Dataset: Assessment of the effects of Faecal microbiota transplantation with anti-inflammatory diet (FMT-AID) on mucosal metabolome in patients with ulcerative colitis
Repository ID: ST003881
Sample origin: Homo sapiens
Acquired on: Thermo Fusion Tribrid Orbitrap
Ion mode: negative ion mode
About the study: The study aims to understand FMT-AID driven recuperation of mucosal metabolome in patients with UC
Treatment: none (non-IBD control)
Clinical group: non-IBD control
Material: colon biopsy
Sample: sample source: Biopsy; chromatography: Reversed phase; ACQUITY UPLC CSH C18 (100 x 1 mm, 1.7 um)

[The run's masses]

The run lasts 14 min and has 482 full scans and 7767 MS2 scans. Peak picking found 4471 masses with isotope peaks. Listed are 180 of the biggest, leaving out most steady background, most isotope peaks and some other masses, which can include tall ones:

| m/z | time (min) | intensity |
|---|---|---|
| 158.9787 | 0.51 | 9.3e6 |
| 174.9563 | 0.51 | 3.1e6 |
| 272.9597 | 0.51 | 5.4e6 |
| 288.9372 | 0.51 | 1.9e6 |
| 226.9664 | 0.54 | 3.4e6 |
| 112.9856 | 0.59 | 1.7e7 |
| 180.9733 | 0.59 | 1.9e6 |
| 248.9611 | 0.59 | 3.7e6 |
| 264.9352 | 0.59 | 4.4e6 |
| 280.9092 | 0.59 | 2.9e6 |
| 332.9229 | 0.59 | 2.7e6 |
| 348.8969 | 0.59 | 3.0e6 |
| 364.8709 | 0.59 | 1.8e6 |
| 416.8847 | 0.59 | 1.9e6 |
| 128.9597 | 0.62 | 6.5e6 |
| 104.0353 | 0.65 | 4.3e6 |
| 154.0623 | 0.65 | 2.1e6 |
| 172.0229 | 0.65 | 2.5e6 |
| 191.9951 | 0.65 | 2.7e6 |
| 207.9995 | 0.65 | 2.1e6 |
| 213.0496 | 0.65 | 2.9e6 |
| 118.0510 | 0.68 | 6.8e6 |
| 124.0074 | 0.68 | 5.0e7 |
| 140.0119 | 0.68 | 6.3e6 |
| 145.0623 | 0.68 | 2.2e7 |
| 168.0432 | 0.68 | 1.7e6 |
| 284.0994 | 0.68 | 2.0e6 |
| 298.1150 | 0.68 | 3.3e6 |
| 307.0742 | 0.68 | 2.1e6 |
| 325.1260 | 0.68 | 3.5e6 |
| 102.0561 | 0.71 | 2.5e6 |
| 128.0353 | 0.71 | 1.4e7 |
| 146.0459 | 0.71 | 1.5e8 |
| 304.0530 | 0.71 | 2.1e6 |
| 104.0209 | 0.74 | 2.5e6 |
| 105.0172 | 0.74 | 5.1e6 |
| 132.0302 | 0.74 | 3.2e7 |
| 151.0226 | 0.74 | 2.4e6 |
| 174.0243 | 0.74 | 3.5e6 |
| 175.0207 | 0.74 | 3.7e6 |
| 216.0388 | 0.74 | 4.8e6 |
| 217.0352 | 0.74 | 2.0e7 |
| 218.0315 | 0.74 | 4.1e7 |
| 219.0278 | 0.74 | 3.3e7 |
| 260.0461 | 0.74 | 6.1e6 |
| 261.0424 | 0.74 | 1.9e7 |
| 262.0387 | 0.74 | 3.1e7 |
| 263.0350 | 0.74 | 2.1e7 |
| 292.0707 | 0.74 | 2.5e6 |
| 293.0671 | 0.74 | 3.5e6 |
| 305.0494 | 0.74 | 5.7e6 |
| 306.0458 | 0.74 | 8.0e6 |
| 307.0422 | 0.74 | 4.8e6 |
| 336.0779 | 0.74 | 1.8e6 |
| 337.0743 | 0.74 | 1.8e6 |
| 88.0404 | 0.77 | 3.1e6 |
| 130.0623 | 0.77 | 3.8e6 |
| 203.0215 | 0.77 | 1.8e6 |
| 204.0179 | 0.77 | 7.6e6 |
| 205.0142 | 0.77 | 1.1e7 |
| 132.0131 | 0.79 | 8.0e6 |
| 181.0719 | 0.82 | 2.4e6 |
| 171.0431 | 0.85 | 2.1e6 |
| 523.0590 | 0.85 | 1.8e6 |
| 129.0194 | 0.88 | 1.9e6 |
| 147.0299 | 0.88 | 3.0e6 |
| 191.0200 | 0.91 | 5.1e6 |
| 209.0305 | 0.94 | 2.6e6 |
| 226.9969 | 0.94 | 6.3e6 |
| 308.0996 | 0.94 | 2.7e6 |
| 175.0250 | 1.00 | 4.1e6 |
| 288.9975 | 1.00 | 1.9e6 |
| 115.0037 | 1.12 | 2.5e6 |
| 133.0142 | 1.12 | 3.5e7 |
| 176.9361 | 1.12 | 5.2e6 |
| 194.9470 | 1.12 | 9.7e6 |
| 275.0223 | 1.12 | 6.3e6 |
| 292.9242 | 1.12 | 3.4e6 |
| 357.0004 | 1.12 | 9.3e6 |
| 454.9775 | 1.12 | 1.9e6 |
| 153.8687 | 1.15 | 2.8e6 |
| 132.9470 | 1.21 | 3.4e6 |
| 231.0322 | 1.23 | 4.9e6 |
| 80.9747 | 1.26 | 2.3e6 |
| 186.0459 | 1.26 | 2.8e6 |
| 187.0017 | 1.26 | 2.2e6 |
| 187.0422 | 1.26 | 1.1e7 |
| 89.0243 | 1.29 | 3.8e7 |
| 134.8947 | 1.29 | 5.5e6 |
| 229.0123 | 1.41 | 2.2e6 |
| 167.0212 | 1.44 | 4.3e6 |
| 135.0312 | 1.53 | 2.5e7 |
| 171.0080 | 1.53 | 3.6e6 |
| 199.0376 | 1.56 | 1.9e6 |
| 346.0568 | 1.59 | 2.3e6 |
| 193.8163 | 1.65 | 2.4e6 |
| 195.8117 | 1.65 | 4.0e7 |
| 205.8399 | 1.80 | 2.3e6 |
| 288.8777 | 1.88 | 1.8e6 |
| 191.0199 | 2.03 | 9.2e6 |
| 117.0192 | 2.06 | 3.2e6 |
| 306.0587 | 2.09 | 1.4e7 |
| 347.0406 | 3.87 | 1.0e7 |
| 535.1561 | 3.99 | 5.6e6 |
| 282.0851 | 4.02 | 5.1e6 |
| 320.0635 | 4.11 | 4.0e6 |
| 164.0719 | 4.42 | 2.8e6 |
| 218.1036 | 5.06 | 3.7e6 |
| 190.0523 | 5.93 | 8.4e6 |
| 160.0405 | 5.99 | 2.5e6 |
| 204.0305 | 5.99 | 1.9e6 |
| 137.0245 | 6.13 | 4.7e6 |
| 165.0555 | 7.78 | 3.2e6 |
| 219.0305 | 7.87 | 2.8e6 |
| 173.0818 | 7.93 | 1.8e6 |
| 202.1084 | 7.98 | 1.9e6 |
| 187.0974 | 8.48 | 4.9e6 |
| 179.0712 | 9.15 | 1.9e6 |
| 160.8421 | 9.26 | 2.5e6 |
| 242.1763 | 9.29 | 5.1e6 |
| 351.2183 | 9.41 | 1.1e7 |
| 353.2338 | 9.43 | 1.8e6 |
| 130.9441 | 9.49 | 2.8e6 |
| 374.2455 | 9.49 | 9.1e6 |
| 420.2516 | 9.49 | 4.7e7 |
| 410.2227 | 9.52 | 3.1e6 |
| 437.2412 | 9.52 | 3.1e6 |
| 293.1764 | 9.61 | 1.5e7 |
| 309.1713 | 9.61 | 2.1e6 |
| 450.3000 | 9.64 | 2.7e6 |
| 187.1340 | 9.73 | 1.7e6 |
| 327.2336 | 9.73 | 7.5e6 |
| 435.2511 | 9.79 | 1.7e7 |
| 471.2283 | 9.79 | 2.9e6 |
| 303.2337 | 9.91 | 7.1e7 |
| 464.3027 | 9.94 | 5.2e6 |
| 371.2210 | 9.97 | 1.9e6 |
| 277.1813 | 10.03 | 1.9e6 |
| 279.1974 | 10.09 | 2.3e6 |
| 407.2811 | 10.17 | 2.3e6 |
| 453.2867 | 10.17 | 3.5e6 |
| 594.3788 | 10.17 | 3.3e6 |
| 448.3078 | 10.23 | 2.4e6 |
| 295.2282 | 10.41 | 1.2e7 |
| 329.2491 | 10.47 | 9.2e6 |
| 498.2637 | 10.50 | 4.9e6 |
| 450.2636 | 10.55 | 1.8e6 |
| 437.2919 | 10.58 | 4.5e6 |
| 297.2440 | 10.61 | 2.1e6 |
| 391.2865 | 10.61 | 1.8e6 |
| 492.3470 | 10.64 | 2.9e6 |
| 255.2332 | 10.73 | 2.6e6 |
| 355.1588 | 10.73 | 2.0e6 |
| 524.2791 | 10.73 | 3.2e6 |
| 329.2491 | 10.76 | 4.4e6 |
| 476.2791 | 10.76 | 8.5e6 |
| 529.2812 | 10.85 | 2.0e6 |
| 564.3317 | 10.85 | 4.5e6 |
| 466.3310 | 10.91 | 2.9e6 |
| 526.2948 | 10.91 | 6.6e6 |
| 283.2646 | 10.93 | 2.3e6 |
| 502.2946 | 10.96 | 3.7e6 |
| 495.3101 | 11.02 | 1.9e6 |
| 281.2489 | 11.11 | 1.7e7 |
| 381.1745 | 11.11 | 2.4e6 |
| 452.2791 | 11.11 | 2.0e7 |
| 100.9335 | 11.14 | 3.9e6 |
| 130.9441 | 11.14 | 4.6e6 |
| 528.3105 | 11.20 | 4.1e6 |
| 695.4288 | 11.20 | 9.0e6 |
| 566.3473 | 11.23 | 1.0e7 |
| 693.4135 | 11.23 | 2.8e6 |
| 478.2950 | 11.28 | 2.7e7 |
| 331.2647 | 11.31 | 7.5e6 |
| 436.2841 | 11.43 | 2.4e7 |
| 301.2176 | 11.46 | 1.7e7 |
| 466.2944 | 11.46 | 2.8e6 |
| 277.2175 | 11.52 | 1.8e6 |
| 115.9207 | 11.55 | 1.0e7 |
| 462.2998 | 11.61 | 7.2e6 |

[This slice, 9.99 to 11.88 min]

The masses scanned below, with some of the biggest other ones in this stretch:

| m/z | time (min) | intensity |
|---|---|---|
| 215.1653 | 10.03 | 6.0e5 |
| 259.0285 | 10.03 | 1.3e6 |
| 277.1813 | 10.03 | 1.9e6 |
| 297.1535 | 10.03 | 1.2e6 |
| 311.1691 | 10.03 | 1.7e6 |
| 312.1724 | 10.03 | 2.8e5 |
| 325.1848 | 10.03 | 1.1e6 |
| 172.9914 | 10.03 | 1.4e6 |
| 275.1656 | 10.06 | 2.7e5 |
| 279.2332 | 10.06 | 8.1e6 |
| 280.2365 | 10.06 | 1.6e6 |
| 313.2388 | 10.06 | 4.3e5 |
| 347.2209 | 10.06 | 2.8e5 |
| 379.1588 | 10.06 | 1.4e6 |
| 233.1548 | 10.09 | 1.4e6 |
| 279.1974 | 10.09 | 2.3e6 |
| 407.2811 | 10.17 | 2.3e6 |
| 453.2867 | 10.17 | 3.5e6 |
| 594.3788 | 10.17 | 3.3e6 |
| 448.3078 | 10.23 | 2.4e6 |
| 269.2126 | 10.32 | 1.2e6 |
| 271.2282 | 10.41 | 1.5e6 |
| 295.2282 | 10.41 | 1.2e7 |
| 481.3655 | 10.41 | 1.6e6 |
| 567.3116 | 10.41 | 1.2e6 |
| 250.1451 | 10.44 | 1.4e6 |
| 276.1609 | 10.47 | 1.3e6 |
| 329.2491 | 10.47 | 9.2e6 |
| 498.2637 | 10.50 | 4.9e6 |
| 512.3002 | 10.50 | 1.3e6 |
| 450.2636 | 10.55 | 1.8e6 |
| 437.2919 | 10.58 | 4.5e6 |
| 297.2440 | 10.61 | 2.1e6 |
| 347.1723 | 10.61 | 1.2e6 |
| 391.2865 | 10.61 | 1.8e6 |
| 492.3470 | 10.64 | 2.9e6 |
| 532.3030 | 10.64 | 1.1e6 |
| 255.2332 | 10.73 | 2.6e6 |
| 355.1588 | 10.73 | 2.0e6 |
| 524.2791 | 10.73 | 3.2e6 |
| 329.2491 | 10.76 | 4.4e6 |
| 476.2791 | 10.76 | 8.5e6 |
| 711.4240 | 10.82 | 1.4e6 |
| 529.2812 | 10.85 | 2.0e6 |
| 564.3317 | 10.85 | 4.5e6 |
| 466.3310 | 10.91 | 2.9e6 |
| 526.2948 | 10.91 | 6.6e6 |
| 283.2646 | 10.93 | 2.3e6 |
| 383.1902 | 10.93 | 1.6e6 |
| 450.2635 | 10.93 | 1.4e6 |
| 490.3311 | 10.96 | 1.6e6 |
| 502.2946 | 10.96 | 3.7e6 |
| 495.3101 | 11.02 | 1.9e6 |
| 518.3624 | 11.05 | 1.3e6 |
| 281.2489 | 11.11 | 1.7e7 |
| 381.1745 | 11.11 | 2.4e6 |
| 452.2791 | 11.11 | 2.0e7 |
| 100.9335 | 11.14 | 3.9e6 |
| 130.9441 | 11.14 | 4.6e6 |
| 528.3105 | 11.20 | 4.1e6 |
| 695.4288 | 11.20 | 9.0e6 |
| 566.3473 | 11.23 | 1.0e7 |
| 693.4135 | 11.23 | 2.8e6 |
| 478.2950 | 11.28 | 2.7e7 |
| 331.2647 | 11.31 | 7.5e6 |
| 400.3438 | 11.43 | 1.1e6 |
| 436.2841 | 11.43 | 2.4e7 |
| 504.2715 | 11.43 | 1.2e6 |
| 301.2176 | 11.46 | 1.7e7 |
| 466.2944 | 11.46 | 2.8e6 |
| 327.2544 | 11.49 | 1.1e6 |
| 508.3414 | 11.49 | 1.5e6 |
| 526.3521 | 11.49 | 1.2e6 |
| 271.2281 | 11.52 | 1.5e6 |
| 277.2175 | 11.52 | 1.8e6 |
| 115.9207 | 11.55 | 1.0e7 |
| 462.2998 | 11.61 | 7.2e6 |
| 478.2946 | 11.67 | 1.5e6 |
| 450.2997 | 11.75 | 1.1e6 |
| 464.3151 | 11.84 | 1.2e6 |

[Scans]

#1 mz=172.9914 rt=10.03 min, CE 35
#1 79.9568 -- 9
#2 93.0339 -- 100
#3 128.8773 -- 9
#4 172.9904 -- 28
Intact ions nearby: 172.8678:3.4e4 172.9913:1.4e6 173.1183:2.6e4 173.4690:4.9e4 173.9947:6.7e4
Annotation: [M-H]- of C6H6O4S; probably Phenylsulfate, O=S(=O)(O)Oc1ccccc1 or a near isomer. Confidence 0.70.
Chance of each structure for C6H6O4S [M-H]-:
0.44 Phenylsulfate, O=S(=O)(O)Oc1ccccc1
0.03 O-phenolsulfonic acid, O=S(=O)(O)c1ccccc1O
0.53 not listed
Annotated peaks:
93.0339 C6H5O- (loss of SO3)
172.9904 C6H5O4S- (precursor)

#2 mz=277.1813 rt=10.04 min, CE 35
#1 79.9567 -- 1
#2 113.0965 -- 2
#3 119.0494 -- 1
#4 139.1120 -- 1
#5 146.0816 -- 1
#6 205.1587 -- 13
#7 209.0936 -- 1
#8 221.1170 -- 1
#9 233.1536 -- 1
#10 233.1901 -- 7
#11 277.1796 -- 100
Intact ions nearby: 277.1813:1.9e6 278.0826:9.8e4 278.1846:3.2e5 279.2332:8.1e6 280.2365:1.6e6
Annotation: The ion is C17H25O3-. Confidence 1.00.
Annotated peaks:
113.0965 C7H13O-
119.0494 C8H7O-
139.1120 C9H15O-
205.1587 C14H21O- (loss of C3H4O2)
221.1170 C13H17O3- (loss of C4H8)
233.1536 C15H21O2- (loss of C2H4O)
233.1901 C16H25O- (loss of CO2)
277.1796 C17H25O3- (precursor)

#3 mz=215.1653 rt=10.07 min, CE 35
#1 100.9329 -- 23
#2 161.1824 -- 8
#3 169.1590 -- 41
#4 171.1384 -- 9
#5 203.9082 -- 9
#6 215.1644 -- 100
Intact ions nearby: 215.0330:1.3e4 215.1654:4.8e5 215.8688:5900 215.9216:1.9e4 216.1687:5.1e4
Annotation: The ion is C12H23O3-. Confidence 1.00.
Annotated peaks:
169.1590 C11H21O- (loss of CH2O2)
171.1384 C10H19O2- (loss of C2H4O)
215.1644 C12H23O3- (precursor)

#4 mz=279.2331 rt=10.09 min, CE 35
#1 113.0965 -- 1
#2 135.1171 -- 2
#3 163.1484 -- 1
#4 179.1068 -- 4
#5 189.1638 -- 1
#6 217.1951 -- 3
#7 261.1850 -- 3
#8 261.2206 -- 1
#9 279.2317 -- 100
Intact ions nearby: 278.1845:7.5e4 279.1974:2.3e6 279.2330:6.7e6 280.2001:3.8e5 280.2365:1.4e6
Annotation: A weak lead: FA 18:2, C18H32O2, [M-H]-. Confidence 0.61.
Annotated peaks:
113.0965 C7H13O-
135.1171 C10H15-
163.1484 C12H19-
179.1068 C11H15O2-
189.1638 C14H21- (loss of C4H10O2)
217.1951 C16H25- (loss of C2H6O2)
261.2206 C18H29O- (loss of H2O)
279.2317 C18H31O2- (precursor)

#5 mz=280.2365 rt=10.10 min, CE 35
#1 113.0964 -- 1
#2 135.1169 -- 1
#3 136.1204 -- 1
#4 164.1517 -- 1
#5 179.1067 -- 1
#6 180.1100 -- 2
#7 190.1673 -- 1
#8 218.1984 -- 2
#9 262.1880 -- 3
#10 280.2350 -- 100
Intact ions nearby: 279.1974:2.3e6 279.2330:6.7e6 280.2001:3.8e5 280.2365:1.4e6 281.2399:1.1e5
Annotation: Ion formula probably C18H31O2-. The selected precursor is its M+1 isotope peak.

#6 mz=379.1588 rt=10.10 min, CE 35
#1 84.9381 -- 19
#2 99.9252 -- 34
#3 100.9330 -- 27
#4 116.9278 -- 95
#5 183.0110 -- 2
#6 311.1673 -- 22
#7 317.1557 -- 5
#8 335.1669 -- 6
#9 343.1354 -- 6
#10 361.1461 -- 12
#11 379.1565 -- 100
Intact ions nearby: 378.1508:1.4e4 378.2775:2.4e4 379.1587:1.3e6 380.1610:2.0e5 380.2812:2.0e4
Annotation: Reads as metal adduct ion. Confidence 0.55.

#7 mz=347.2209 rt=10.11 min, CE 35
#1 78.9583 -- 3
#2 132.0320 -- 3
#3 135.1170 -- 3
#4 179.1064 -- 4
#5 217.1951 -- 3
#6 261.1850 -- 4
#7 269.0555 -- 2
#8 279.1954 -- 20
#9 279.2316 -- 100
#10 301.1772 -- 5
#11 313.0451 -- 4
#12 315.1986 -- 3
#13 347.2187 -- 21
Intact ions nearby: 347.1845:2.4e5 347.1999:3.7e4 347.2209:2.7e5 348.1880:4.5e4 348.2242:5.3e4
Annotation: Comes out with scan 4, and the two masses fit one molecule, C18H32O2, as [M-H]- there and [M-H+HCOONa]- here. A weak lead: FA 18:2, C18H32O2, [M-H+HCOONa]-. Another ion of the same compound would help confirm this. Confidence 0.57. The spectrum may be mixed.
Annotated peaks:
179.1064 C11H15O2-
261.1850 C17H25O2-
279.1954 C17H27O3- (loss of C2H5NaO)
279.2316 C18H31O2- (loss of CHNaO2)
301.1772 C17H26NaO3- (loss of C2H6O)
347.2187 C19H32NaO4- (precursor)

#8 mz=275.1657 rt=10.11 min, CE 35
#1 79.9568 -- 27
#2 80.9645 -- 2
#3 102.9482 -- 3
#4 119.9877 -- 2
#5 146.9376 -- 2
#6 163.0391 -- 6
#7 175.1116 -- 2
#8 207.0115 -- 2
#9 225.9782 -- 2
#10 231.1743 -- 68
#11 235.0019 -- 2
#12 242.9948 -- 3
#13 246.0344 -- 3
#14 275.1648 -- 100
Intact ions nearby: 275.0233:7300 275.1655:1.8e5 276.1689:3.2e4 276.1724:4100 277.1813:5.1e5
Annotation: Likely formula C17H24O3 ([M-H]-, ion C17H23O3-). A better scan would help confirm this. Confidence 0.93.
Chance of each structure for C17H24O3 [M-H]-:
0.41 3,5-Di-tert-butyl-4-hydroxycinnamic acid, (E)-, CC(C)(C)c1cc(C=CC(=O)O)cc(C(C)(C)C)c1O
0.03 CC(C(=O)O)=C1C=C(C(C)(C)C)C(=O)C(C(C)(C)C)=C1
0.56 not listed
Annotated peaks:
163.0391 C9H7O3-
231.1743 C16H23O- (loss of CO2)
275.1648 C17H23O3- (precursor)

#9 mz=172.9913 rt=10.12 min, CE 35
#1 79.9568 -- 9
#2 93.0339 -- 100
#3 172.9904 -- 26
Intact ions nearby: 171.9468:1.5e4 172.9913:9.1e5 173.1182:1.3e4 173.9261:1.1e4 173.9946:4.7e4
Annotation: [M-H]- of C6H6O4S; a weak lead is Phenylsulfate, O=S(=O)(O)Oc1ccccc1 or something close to it. Confidence 0.64. Likely class: Organic sulfuric acids and derivatives.
Chance of each structure for C6H6O4S [M-H]-:
0.45 Phenylsulfate, O=S(=O)(O)Oc1ccccc1
0.55 not listed
Annotated peaks:
93.0339 C6H5O- (loss of SO3)
172.9904 C6H5O4S- (precursor)

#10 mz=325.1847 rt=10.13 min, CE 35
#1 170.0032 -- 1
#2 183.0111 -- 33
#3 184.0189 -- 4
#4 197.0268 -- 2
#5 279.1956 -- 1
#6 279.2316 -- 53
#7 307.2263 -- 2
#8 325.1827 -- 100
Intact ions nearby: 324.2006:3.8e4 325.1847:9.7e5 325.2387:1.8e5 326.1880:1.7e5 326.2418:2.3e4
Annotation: Likely formula C18H30O3S ([M-H]-, ion C18H29O3S-).

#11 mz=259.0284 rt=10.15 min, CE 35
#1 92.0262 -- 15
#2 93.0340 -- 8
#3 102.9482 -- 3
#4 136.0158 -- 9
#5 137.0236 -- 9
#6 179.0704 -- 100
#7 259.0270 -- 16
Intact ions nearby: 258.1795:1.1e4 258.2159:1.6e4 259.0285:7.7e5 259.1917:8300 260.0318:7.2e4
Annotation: [M-H]- of C10H12O6S, probably propyl 4-hydroxybenzoate sulfate, CCCOC(=O)c1ccc(OS(=O)(=O)O)cc1. Confidence 0.76.
Chance of each structure for C10H12O6S [M-H]-:
0.76 propyl 4-hydroxybenzoate sulfate, CCCOC(=O)c1ccc(OS(=O)(=O)O)cc1
0.24 not listed
Annotated peaks:
92.0262 C6H4O-•
93.0340 C6H5O-
137.0236 C7H5O3-
179.0704 C10H11O3- (*Oc1ccc(C(=O)OCCC)cc1)
259.0270 C10H11O6S- (precursor)

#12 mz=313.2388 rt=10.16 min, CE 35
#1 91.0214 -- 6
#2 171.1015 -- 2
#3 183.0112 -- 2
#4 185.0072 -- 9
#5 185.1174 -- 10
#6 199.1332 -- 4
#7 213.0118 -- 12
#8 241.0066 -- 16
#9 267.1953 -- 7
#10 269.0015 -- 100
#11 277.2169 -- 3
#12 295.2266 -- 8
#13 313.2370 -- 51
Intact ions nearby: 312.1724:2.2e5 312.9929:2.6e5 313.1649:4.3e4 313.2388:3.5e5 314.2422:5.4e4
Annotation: The ion is C18H33O4-. Some main peaks are unassigned, so the spectrum may be mixed. The spectrum may be mixed.

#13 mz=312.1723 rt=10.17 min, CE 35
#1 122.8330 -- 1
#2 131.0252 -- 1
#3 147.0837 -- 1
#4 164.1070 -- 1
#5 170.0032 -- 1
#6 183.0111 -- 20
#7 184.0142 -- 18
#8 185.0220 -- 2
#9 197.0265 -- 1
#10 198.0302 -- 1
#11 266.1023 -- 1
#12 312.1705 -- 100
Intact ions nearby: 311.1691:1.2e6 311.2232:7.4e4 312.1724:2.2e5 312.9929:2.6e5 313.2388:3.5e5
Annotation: The ion is C17H27O3S-. The selected precursor is its M+1 isotope peak.

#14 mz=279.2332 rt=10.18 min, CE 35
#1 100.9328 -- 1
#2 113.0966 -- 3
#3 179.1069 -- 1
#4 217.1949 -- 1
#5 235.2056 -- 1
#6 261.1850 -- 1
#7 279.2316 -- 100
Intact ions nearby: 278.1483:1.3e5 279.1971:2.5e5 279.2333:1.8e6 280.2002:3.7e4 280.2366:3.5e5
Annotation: A weak lead: FA 18:2, C18H32O2, [M-H]-. Confidence 0.60.
Annotated peaks:
113.0966 C7H13O-
179.1069 C11H15O2-
217.1949 C16H25- (loss of C2H6O2)
235.2056 C16H27O- (loss of C2H4O)
279.2316 C18H31O2- (precursor)

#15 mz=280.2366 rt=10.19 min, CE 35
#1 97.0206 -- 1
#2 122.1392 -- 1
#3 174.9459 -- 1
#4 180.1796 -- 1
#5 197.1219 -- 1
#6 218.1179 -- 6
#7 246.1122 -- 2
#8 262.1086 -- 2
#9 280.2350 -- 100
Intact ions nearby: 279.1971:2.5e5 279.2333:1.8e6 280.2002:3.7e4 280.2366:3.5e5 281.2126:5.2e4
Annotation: The ion is C18H31O2-. The selected precursor is its M+1 isotope peak.

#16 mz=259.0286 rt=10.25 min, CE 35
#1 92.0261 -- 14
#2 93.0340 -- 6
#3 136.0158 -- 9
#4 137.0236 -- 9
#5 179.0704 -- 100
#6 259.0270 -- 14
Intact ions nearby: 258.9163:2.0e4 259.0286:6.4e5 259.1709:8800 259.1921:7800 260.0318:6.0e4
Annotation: [M-H]- of C10H12O6S, probably propyl 4-hydroxybenzoate sulfate, CCCOC(=O)c1ccc(OS(=O)(=O)O)cc1. Confidence 0.76.
Chance of each structure for C10H12O6S [M-H]-:
0.76 propyl 4-hydroxybenzoate sulfate, CCCOC(=O)c1ccc(OS(=O)(=O)O)cc1
0.24 not listed
Annotated peaks:
92.0261 C6H4O-•
93.0340 C6H5O-
137.0236 C7H5O3-
179.0704 C10H11O3- (*Oc1ccc(C(=O)OCCC)cc1)
259.0270 C10H11O6S- (precursor)

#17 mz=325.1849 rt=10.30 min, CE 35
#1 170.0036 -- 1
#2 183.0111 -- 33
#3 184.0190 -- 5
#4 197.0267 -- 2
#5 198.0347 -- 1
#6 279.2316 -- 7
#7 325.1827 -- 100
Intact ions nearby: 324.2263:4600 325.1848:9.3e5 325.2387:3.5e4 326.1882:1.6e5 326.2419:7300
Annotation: Likely formula C18H30O3S ([M-H]-, ion C18H29O3S-). Confidence 1.00. Likely class: Benzene and substituted derivatives.
Chance of each structure for C18H30O3S [M-H]-:
0.19 4-dodecan-3-ylbenzenesulfonic acid, CCCCCCCCCC(CC)c1ccc(S(=O)(=O)O)cc1
0.07 4-dodecan-2-ylbenzenesulfonic acid, CCCCCCCCCCC(C)c1ccc(S(=O)(=O)O)cc1
0.06 Dodecylbenzenesulfonic acid, CCCCCCCCCCCCc1ccc(S(=O)(=O)O)cc1
0.68 not listed
Annotated peaks:
183.0111 C8H7O3S-
184.0190 C8H8O3S-•
197.0267 C9H9O3S-
325.1827 C18H29O3S- (precursor)

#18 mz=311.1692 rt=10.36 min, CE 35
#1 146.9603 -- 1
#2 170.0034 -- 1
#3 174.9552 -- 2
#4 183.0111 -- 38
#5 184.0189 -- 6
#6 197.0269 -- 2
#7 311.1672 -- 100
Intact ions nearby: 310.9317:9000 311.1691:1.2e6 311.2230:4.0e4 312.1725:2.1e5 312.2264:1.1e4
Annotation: The ion is C17H27O3S-. Confidence 1.00.
Annotated peaks:
183.0111 C8H7O3S-
184.0189 C8H8O3S-•
197.0269 C9H9O3S-
311.1672 C17H27O3S- (precursor)

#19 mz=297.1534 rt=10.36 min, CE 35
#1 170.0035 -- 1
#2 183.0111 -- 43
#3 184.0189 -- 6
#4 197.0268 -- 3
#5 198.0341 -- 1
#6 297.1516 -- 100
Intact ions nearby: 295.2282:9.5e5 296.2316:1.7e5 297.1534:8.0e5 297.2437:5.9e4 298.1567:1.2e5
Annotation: Likely formula C16H26O3S ([M-H]-, ion C16H25O3S-). Confidence 1.00.
Chance of each structure for C16H26O3S [M-H]-:
0.19 4-decan-3-ylbenzenesulfonic acid, CCCCCCCC(CC)c1ccc(S(=O)(=O)O)cc1
0.07 4-decan-2-ylbenzenesulfonic acid, CCCCCCCCC(C)c1ccc(S(=O)(=O)O)cc1
0.05 4-decylbenzenesulfonic acid, CCCCCCCCCCc1ccc(S(=O)(=O)O)cc1
0.04 4-decan-5-ylbenzenesulfonic acid, CCCCCC(CCCC)c1ccc(S(=O)(=O)O)cc1
0.04 C10-LAS, CCCCCCC(CCC)c1ccc(S(=O)(=O)O)cc1
0.61 not listed
Annotated peaks:
183.0111 C8H7O3S-
184.0189 C8H8O3S-•
197.0268 C9H9O3S-
297.1516 C16H25O3S- (precursor)

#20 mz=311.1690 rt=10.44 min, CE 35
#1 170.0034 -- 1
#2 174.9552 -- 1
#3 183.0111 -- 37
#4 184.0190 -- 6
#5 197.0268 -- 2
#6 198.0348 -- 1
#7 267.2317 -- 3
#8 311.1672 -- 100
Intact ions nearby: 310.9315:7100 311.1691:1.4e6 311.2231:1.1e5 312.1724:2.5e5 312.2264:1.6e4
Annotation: The ion is C17H27O3S-. Confidence 1.00.
Annotated peaks:
183.0111 C8H7O3S-
184.0190 C8H8O3S-•
197.0268 C9H9O3S-
311.1672 C17H27O3S- (precursor)

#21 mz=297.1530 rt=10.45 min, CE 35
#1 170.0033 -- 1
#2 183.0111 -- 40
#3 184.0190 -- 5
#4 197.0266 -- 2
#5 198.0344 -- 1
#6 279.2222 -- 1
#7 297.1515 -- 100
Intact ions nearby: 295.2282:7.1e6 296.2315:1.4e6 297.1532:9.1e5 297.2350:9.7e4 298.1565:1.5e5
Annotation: The ion is C16H25O3S-. Confidence 1.00.
Annotated peaks:
183.0111 C8H7O3S-
184.0190 C8H8O3S-•
197.0266 C9H9O3S-
297.1515 C16H25O3S- (precursor)

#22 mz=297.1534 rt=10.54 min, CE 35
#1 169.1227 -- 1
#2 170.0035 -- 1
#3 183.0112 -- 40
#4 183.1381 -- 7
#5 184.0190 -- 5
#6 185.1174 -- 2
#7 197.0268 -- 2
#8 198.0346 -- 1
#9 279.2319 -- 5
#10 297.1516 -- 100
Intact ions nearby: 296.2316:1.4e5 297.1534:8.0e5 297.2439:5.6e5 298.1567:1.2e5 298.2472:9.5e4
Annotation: Likely formula C16H26O3S ([M-H]-, ion C16H25O3S-). Confidence 1.00.
Chance of each structure for C16H26O3S [M-H]-:
0.09 4-decan-3-ylbenzenesulfonic acid, CCCCCCCC(CC)c1ccc(S(=O)(=O)O)cc1
0.05 4-decan-5-ylbenzenesulfonic acid, CCCCCC(CCCC)c1ccc(S(=O)(=O)O)cc1
0.05 C10-LAS, CCCCCCC(CCC)c1ccc(S(=O)(=O)O)cc1
0.05 4-decylbenzenesulfonic acid, CCCCCCCCCCc1ccc(S(=O)(=O)O)cc1
0.05 4-decan-2-ylbenzenesulfonic acid, CCCCCCCCC(C)c1ccc(S(=O)(=O)O)cc1
0.71 not listed
Annotated peaks:
183.0112 C8H7O3S-
183.1381 C11H19O2-
184.0190 C8H8O3S-•
185.1174 C10H17O3-
197.0268 C9H9O3S-
297.1516 C16H25O3S- (precursor)

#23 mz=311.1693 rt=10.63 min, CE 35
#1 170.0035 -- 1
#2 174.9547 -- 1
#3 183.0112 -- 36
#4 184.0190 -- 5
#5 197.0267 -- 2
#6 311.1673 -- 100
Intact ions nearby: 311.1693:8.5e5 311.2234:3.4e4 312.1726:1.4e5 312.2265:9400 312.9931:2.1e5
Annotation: The ion is C17H27O3S-. Confidence 1.00.
Annotated peaks:
183.0112 C8H7O3S-
184.0190 C8H8O3S-•
197.0267 C9H9O3S-
311.1673 C17H27O3S- (precursor)

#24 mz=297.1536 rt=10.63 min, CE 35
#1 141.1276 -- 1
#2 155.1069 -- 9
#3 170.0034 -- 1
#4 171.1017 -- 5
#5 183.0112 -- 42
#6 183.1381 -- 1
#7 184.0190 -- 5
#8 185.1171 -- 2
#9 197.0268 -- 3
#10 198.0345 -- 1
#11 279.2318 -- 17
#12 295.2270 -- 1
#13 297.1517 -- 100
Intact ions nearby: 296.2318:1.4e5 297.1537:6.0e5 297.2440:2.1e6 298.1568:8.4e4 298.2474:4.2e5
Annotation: Likely formula C16H26O3S ([M-H]-, ion C16H25O3S-). Confidence 0.99.
Annotated peaks:
155.1069 C9H15O2-
171.1017 C9H15O3-
183.0112 C8H7O3S-
184.0190 C8H8O3S-•
197.0268 C9H9O3S-
297.1517 C16H25O3S- (precursor)

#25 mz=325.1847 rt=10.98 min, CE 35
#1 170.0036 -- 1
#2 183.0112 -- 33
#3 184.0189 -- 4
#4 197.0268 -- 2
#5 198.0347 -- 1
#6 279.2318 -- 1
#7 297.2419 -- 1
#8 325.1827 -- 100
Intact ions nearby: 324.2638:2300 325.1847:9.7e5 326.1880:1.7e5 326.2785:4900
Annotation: The ion is C18H29O3S-. Confidence 1.00.
Annotated peaks:
183.0112 C8H7O3S-
184.0189 C8H8O3S-•
197.0268 C9H9O3S-
325.1827 C18H29O3S- (precursor)

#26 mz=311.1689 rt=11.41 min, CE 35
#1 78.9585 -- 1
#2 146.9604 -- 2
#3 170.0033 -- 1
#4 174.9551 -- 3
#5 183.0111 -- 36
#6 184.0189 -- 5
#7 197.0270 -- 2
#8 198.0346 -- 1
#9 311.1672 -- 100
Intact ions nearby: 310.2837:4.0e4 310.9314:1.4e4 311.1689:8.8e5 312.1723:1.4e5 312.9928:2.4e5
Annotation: The ion is C17H27O3S-. Confidence 1.00.
Annotated peaks:
183.0111 C8H7O3S-
184.0189 C8H8O3S-•
197.0270 C9H9O3S-
311.1672 C17H27O3S- (precursor)

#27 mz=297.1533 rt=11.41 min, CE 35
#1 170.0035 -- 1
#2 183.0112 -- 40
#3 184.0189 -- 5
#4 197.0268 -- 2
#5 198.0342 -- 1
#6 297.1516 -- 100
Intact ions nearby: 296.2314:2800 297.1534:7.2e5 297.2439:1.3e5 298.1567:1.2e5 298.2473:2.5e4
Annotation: Likely formula C16H26O3S ([M-H]-, ion C16H25O3S-). Confidence 1.00.
Chance of each structure for C16H26O3S [M-H]-:
0.19 4-decan-3-ylbenzenesulfonic acid, CCCCCCCC(CC)c1ccc(S(=O)(=O)O)cc1
0.07 4-decan-2-ylbenzenesulfonic acid, CCCCCCCCC(C)c1ccc(S(=O)(=O)O)cc1
0.05 4-decylbenzenesulfonic acid, CCCCCCCCCCc1ccc(S(=O)(=O)O)cc1
0.04 4-decan-5-ylbenzenesulfonic acid, CCCCCC(CCCC)c1ccc(S(=O)(=O)O)cc1
0.04 C10-LAS, CCCCCCC(CCC)c1ccc(S(=O)(=O)O)cc1
0.61 not listed
Annotated peaks:
183.0112 C8H7O3S-
184.0189 C8H8O3S-•
197.0268 C9H9O3S-
297.1516 C16H25O3S- (precursor)

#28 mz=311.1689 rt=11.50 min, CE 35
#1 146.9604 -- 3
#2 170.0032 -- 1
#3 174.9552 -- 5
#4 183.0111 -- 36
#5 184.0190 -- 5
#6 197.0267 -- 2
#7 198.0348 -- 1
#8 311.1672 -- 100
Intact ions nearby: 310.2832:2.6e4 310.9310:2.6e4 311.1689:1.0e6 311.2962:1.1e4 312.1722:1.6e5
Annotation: The ion is C17H27O3S-. Confidence 1.00. Likely class: Benzene and substituted derivatives.
Annotated peaks:
183.0111 C8H7O3S-
184.0190 C8H8O3S-•
197.0267 C9H9O3S-
311.1672 C17H27O3S- (precursor)

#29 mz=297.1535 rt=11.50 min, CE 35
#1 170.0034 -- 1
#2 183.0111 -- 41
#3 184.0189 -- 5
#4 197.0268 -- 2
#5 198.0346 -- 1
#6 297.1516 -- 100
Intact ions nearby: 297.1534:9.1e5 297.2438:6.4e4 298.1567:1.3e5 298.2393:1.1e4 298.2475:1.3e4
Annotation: Likely formula C16H26O3S ([M-H]-, ion C16H25O3S-). Confidence 1.00.
Chance of each structure for C16H26O3S [M-H]-:
0.19 4-decan-3-ylbenzenesulfonic acid, CCCCCCCC(CC)c1ccc(S(=O)(=O)O)cc1
0.07 4-decan-2-ylbenzenesulfonic acid, CCCCCCCCC(C)c1ccc(S(=O)(=O)O)cc1
0.05 4-decylbenzenesulfonic acid, CCCCCCCCCCc1ccc(S(=O)(=O)O)cc1
0.04 4-decan-5-ylbenzenesulfonic acid, CCCCCC(CCCC)c1ccc(S(=O)(=O)O)cc1
0.04 C10-LAS, CCCCCCC(CCC)c1ccc(S(=O)(=O)O)cc1
0.61 not listed
Annotated peaks:
183.0111 C8H7O3S-
184.0189 C8H8O3S-•
197.0268 C9H9O3S-
297.1516 C16H25O3S- (precursor)

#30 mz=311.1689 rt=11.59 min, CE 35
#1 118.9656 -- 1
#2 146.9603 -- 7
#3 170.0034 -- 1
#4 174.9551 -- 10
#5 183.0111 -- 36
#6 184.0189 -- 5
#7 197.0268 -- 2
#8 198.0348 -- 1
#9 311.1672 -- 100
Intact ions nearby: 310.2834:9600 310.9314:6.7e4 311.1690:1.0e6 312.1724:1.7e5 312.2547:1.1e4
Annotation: The ion is C17H27O3S-. Confidence 1.00.
Annotated peaks:
183.0111 C8H7O3S-
184.0189 C8H8O3S-•
197.0268 C9H9O3S-
311.1672 C17H27O3S- (precursor)

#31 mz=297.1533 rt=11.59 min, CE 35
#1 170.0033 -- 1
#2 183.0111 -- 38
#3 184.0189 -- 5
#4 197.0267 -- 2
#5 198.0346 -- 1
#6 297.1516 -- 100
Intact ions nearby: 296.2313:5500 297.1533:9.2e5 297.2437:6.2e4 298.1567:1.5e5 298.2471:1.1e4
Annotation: Likely formula C16H26O3S ([M-H]-, ion C16H25O3S-). Confidence 1.00.
Chance of each structure for C16H26O3S [M-H]-:
0.19 4-decan-3-ylbenzenesulfonic acid, CCCCCCCC(CC)c1ccc(S(=O)(=O)O)cc1
0.07 4-decan-2-ylbenzenesulfonic acid, CCCCCCCCC(C)c1ccc(S(=O)(=O)O)cc1
0.05 4-decylbenzenesulfonic acid, CCCCCCCCCCc1ccc(S(=O)(=O)O)cc1
0.04 4-decan-5-ylbenzenesulfonic acid, CCCCCC(CCCC)c1ccc(S(=O)(=O)O)cc1
0.04 C10-LAS, CCCCCCC(CCC)c1ccc(S(=O)(=O)O)cc1
0.61 not listed
Annotated peaks:
183.0111 C8H7O3S-
184.0189 C8H8O3S-•
197.0267 C9H9O3S-
297.1516 C16H25O3S- (precursor)

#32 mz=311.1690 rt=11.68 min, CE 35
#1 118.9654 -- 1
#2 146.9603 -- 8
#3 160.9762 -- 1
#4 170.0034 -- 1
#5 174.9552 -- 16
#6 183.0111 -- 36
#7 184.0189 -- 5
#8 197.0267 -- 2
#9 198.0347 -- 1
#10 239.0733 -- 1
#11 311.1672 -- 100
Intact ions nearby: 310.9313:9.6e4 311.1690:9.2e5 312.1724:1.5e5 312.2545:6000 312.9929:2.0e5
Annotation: The ion is C17H27O3S-. Confidence 1.00.
Annotated peaks:
183.0111 C8H7O3S-
184.0189 C8H8O3S-•
197.0267 C9H9O3S-
311.1672 C17H27O3S- (precursor)

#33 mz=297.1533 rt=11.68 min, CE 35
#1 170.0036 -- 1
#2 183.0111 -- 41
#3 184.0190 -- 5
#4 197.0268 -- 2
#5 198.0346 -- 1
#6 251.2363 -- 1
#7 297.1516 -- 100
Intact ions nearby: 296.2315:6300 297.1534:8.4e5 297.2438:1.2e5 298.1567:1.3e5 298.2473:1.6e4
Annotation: Likely formula C16H26O3S ([M-H]-, ion C16H25O3S-). Confidence 1.00.
Chance of each structure for C16H26O3S [M-H]-:
0.19 4-decan-3-ylbenzenesulfonic acid, CCCCCCCC(CC)c1ccc(S(=O)(=O)O)cc1
0.07 4-decan-2-ylbenzenesulfonic acid, CCCCCCCCC(C)c1ccc(S(=O)(=O)O)cc1
0.05 4-decylbenzenesulfonic acid, CCCCCCCCCCc1ccc(S(=O)(=O)O)cc1
0.04 4-decan-5-ylbenzenesulfonic acid, CCCCCC(CCCC)c1ccc(S(=O)(=O)O)cc1
0.04 C10-LAS, CCCCCCC(CCC)c1ccc(S(=O)(=O)O)cc1
0.61 not listed
Annotated peaks:
183.0111 C8H7O3S-
184.0190 C8H8O3S-•
197.0268 C9H9O3S-
297.1516 C16H25O3S- (precursor)

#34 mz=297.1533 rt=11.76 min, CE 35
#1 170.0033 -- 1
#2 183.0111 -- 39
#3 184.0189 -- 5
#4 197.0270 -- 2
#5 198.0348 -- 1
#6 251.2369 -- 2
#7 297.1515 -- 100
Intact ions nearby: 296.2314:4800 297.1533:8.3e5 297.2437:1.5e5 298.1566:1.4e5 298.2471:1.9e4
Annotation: Likely formula C16H26O3S ([M-H]-, ion C16H25O3S-). Confidence 1.00. Likely class: Benzene and substituted derivatives.
Chance of each structure for C16H26O3S [M-H]-:
0.19 4-decan-3-ylbenzenesulfonic acid, CCCCCCCC(CC)c1ccc(S(=O)(=O)O)cc1
0.07 4-decan-2-ylbenzenesulfonic acid, CCCCCCCCC(C)c1ccc(S(=O)(=O)O)cc1
0.05 4-decylbenzenesulfonic acid, CCCCCCCCCCc1ccc(S(=O)(=O)O)cc1
0.04 4-decan-5-ylbenzenesulfonic acid, CCCCCC(CCCC)c1ccc(S(=O)(=O)O)cc1
0.04 C10-LAS, CCCCCCC(CCC)c1ccc(S(=O)(=O)O)cc1
0.61 not listed
Annotated peaks:
183.0111 C8H7O3S-
184.0189 C8H8O3S-•
197.0270 C9H9O3S-
297.1515 C16H25O3S- (precursor)

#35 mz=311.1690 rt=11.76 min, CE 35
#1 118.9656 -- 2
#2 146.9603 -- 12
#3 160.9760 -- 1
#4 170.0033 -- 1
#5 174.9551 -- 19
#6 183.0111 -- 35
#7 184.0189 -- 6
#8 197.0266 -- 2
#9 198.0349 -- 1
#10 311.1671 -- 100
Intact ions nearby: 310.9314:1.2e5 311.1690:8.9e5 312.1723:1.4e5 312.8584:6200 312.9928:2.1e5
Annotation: The ion is C17H27O3S-. Confidence 1.00. Likely class: Benzene and substituted derivatives.
Annotated peaks:
183.0111 C8H7O3S-
184.0189 C8H8O3S-•
197.0266 C9H9O3S-
311.1671 C17H27O3S- (precursor)

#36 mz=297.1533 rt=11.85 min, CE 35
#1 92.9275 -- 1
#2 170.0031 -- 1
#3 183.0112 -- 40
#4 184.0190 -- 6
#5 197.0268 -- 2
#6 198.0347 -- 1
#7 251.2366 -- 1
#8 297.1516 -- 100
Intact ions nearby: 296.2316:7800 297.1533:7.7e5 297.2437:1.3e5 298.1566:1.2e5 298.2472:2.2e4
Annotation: Likely formula C16H26O3S ([M-H]-, ion C16H25O3S-). Confidence 1.00. Likely class: Benzene and substituted derivatives.
Chance of each structure for C16H26O3S [M-H]-:
0.19 4-decan-3-ylbenzenesulfonic acid, CCCCCCCC(CC)c1ccc(S(=O)(=O)O)cc1
0.07 4-decan-2-ylbenzenesulfonic acid, CCCCCCCCC(C)c1ccc(S(=O)(=O)O)cc1
0.05 4-decylbenzenesulfonic acid, CCCCCCCCCCc1ccc(S(=O)(=O)O)cc1
0.04 4-decan-5-ylbenzenesulfonic acid, CCCCCC(CCCC)c1ccc(S(=O)(=O)O)cc1
0.04 C10-LAS, CCCCCCC(CCC)c1ccc(S(=O)(=O)O)cc1
0.61 not listed
Annotated peaks:
183.0112 C8H7O3S-
184.0190 C8H8O3S-•
197.0268 C9H9O3S-
297.1516 C16H25O3S- (precursor)

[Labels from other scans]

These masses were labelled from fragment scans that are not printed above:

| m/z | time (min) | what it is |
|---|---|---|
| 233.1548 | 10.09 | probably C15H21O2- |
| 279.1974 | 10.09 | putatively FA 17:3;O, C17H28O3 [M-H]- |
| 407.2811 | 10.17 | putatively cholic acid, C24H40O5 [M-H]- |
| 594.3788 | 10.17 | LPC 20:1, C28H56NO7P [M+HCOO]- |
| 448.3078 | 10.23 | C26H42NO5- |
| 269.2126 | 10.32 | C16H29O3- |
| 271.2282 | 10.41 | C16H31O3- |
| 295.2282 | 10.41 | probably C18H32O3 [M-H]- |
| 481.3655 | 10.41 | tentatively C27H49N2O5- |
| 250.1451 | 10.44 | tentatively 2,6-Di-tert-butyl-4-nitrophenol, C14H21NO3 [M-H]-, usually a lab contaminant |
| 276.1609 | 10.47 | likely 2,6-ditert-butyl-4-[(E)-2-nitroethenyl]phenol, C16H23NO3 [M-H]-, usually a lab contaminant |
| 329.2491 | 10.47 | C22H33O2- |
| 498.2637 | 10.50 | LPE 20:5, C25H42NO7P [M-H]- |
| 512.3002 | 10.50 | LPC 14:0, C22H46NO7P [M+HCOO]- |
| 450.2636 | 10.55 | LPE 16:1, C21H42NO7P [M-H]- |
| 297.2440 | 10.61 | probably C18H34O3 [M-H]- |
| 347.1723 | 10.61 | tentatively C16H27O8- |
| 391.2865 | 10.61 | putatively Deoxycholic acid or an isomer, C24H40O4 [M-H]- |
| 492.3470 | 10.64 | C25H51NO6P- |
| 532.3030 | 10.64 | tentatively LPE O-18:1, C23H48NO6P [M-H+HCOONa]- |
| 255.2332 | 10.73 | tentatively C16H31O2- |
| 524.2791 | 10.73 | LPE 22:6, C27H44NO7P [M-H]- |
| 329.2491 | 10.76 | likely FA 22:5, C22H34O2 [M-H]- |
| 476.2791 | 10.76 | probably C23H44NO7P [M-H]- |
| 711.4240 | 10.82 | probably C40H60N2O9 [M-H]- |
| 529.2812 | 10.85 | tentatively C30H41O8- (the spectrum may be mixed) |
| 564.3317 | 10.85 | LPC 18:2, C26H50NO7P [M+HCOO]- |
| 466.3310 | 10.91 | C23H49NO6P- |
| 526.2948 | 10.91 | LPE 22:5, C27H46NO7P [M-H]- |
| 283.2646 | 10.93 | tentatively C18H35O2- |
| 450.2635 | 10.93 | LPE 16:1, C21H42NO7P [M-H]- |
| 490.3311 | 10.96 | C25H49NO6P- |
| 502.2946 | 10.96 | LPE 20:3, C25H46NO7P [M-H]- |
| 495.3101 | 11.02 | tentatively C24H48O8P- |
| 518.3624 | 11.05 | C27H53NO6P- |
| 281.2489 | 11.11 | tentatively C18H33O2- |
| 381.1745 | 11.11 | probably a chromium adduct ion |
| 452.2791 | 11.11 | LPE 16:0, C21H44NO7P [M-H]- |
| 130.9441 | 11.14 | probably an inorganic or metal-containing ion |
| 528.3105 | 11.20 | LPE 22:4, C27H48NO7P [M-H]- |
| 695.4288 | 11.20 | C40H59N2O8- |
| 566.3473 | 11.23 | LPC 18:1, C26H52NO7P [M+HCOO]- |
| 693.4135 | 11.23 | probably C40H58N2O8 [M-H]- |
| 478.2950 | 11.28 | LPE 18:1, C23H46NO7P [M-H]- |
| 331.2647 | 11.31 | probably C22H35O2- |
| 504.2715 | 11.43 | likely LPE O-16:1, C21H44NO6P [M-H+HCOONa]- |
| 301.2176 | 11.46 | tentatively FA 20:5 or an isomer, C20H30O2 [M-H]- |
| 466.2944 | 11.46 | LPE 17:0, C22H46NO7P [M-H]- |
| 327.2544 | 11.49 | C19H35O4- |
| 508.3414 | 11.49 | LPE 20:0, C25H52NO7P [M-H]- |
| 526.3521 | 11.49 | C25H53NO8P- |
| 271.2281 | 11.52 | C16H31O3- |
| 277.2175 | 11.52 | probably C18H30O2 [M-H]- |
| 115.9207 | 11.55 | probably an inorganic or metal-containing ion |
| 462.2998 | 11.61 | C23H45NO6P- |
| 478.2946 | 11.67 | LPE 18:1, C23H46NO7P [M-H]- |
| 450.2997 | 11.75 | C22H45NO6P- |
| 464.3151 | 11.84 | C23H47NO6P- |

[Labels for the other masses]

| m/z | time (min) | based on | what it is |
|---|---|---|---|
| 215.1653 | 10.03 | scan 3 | C12H23O3- |
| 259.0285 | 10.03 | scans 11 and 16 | likely propyl 4-hydroxybenzoate sulfate, C10H12O6S [M-H]- |
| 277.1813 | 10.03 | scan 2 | C17H25O3- |
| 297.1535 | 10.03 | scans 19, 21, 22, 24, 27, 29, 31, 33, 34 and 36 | probably C16H26O3S [M-H]- |
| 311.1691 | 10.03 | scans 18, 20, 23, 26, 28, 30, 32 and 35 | C17H27O3S- |
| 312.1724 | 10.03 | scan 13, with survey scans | probably an isotope peak of 311.1691 |
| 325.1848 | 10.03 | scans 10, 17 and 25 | probably C18H30O3S [M-H]- |
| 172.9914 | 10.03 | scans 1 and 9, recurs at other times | likely Phenylsulfate or an isomer, C6H6O4S [M-H]- (perhaps background, or a peak's tail) |
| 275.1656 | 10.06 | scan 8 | probably C17H24O3 [M-H]- |
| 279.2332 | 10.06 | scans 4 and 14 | tentatively FA 18:2, C18H32O2 [M-H]- |
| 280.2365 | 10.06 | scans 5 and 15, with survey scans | probably an isotope peak of 279.2332 |
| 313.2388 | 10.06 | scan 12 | probably C18H33O4- (the spectrum may be mixed) |
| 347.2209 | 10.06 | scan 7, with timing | probably [M-H+HCOONa]- of the molecule that gives 279.2332 (tentatively FA 18:2) |
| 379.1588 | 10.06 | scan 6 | probably a metal adduct ion |
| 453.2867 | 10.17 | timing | probably [M+HCOO]- of the molecule that gives 407.2811 (putatively cholic acid) |
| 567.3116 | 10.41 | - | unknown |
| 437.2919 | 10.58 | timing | probably [M+HCOO]- of the molecule that gives 391.2865 (putatively Deoxycholic acid or an isomer) |
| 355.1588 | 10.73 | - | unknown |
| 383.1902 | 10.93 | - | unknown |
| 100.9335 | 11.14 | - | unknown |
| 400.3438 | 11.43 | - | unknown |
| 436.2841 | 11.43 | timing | probably [M-H]- of the molecule that gives 504.2715 (likely LPE O-16:1) |

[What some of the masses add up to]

- At 10.06 min, 2 masses probably come from one molecule, tentatively FA 18:2 (C18H32O2): 279.2332 [M-H]- and 347.2209 [M-H+HCOONa]-.
- At 10.17 min, 2 masses probably come from one molecule, putatively cholic acid (C24H40O5): 407.2811 [M-H]- and 453.2867 [M+HCOO]-.
- At 10.61 min, 2 masses probably come from one molecule, putatively Deoxycholic acid or an isomer (C24H40O4): 391.2865 [M-H]- and 437.2919 [M+HCOO]-.
- At 11.43 min, 2 masses probably come from one molecule, likely LPE O-16:1 (C21H44NO6P): 504.2715 [M-H+HCOONa]- and 436.2841 [M-H]-.